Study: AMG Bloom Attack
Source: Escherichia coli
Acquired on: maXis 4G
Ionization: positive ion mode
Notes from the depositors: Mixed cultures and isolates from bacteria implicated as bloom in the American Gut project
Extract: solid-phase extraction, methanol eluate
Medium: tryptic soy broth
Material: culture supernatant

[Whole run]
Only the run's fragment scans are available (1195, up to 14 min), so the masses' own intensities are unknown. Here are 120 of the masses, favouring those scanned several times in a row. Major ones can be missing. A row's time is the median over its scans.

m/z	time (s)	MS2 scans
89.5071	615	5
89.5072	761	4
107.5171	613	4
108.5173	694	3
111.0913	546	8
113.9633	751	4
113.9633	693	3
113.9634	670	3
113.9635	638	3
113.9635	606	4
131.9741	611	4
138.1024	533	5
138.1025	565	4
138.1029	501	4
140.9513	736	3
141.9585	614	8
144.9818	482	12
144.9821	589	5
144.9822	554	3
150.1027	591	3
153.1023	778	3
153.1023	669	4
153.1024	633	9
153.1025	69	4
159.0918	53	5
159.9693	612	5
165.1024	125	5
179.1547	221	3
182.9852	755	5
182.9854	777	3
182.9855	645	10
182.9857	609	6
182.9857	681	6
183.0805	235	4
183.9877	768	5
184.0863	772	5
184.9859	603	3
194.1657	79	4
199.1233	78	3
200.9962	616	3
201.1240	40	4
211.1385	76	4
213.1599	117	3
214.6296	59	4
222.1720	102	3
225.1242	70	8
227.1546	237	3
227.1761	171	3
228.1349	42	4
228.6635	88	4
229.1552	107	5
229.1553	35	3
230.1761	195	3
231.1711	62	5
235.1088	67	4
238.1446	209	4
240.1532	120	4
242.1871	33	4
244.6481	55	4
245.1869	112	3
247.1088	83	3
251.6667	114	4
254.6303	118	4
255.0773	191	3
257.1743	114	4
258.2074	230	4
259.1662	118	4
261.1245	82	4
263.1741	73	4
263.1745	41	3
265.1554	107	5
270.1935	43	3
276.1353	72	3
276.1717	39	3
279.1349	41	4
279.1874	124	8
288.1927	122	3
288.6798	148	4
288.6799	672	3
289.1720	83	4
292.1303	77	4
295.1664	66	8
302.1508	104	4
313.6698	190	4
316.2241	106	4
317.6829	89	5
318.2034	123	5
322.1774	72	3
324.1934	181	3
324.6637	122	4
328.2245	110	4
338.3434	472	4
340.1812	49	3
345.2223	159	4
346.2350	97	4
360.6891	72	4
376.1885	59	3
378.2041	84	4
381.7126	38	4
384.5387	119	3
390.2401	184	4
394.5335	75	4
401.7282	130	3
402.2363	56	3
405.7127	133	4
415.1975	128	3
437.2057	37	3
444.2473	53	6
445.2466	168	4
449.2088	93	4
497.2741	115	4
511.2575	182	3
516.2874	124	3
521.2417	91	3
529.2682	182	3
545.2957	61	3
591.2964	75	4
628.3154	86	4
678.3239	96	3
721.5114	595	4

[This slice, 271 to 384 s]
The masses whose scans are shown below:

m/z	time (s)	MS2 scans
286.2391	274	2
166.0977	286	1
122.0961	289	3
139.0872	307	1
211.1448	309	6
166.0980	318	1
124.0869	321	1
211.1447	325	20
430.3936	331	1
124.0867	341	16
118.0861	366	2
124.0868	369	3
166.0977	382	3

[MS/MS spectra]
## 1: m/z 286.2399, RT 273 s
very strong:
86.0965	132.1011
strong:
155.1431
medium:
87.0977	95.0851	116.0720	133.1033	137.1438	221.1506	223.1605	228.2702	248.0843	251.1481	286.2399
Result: Ion C16H32NO3+, likely [M+H]+ of C16H31NO3; structure open. Likely class: Carboxylic acids and derivatives. This scan alone may not settle the call.
Assigned peaks: 86.0965 C5H12N+; 95.0851 C7H11+; 116.0720 C5H10NO2+; 132.1011 C6H14NO2+; 155.1431 C10H19O+; 286.2399 C16H32NO3+ precursor
Chance of each structure for C16H31NO3 [M+H]+: Leu-C10:0, CCCCCCCCCC(=O)NC(CC(C)C)C(=O)O: 28%; 2-(decanoylamino)hexanoic acid, CCCCCCCCCC(=O)NC(CCCC)C(=O)O: 16%; not listed: 56%

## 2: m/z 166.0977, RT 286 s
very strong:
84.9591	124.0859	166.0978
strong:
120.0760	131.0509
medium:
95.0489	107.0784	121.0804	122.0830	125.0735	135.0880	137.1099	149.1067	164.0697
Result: Composition C8H12N3O+; not identified further. This scan alone may not settle the call.

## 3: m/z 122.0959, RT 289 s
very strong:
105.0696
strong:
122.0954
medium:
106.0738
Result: Composition C8H12N+; not identified further. Likely class: Benzene and substituted derivatives. This scan alone may not settle the call.
Assigned peaks: 105.0696 C8H9+ (NH3 lost); 122.0954 C8H12N+ precursor

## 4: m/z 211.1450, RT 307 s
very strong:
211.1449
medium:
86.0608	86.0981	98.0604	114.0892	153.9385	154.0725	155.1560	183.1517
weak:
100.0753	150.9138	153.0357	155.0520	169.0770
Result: [M+H]+ of C11H18N2O2; a weak lead is Cyclo(proline-leucine), CC(C)CC1NC(=O)C2CCCN2C1=O or something close to it.

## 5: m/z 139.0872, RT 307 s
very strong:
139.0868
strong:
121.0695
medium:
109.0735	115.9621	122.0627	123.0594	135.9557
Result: Ion formula probably C7H11N2O+. This scan alone may not settle the call.

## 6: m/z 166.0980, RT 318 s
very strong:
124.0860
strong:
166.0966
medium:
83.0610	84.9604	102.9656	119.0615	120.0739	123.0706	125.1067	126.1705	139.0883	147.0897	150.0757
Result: Ion C8H12N3O+, likely [M+H]+ of C8H11N3O; structure open. This scan alone may not settle the call.
Assigned peaks: 83.0610 C4H7N2+ (C4H5NO lost); 119.0615 C7H7N2+ (CH5NO lost); 124.0860 C6H10N3+ (C2H2O lost); 166.0966 C8H12N3O+ precursor

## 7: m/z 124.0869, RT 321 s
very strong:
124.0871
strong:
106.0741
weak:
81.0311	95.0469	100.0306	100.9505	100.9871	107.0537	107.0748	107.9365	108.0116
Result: Composition C6H10N3+; not identified further. This scan alone may not settle the call.

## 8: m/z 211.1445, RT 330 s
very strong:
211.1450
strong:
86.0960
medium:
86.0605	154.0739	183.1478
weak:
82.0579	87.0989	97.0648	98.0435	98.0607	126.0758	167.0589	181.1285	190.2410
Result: Ion C11H19N2O2+, likely [M+H]+ of C11H18N2O2; structure open. Likely class: Carboxylic acids and derivatives.
Assigned peaks: 86.0605 C4H8NO+; 86.0960 C5H12N+; 97.0648 C6H9O+; 98.0607 C5H8NO+; 183.1478 C10H19N2O+ (CO lost); 211.1450 C11H19N2O2+ precursor
Chance of each structure for C11H18N2O2 [M+H]+: Cyclo(proline-leucine), CC(C)CC1NC(=O)C2CCCN2C1=O: 19%; CCCCC1NC(=O)C2CCCN2C1=O: 5%; not listed: 76%

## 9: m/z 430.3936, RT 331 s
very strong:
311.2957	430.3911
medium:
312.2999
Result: Ion formula probably C25H52NO4+. This scan alone may not settle the call.
Assigned peaks: 311.2957 C20H39O2+; 430.3911 C25H52NO4+ precursor
Chance of each structure: bis(2-hydroxyethyl)-methyl-(2-octadecanoyloxyethyl)azanium, CCCCCCCCCCCCCCCCCC(=O)OCC[N+](C)(CCO)CCO as [M]+: 15%; 2-(2-prop-2-enoxyethoxy)ethyl octadecanoate, C=CCOCCOCCOC(=O)CCCCCCCCCCCCCCCCC as [M+NH4]+: 4%; not listed: 81%

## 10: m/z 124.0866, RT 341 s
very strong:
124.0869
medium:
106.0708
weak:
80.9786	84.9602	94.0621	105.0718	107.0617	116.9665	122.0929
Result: Composition C6H10N3+; not identified further. This scan alone may not settle the call.

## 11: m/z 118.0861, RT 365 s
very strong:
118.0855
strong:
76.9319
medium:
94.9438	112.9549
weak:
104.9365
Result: Ion formula probably C5H12NO2+. This scan alone may not settle the call.

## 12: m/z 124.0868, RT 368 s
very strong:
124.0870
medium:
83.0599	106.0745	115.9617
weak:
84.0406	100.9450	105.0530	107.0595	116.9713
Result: Composition C6H10N3+; not identified further. This scan alone may not settle the call.

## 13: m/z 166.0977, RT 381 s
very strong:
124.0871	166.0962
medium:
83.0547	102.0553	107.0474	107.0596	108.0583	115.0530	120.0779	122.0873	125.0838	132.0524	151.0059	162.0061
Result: Ion C8H12N3O+, likely [M+H]+ of C8H11N3O; structure open. This scan alone may not settle the call.
Assigned peaks: 107.0596 C6H7N2+ (C2H5NO lost); 124.0871 C6H10N3+ (C2H2O lost); 166.0962 C8H12N3O+ precursor

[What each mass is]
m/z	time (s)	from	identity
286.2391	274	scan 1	probably C16H31NO3 [M+H]+
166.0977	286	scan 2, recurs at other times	probably C8H12N3O+ (perhaps background, or a peak's tail)
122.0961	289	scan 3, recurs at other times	probably C8H12N+ (perhaps background, or a peak's tail)
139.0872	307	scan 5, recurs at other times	tentatively C7H11N2O+ (perhaps background, or a peak's tail)
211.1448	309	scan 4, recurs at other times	tentatively Cyclo(proline-leucine) or an isomer, C11H18N2O2 [M+H]+ (perhaps background, or a peak's tail)
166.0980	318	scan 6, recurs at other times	probably C8H11N3O [M+H]+ (perhaps background, or a peak's tail)
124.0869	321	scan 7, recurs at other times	probably C6H10N3+ (perhaps background, or a peak's tail)
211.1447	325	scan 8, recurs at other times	probably C11H18N2O2 [M+H]+ (perhaps background, or a peak's tail)
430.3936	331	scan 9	tentatively C25H52NO4+
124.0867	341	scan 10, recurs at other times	probably C6H10N3+ (perhaps background, or a peak's tail)
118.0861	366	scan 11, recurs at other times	tentatively C5H12NO2+ (perhaps background, or a peak's tail)
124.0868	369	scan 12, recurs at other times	probably C6H10N3+ (perhaps background, or a peak's tail)
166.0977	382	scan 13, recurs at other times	probably C8H11N3O [M+H]+ (perhaps background, or a peak's tail)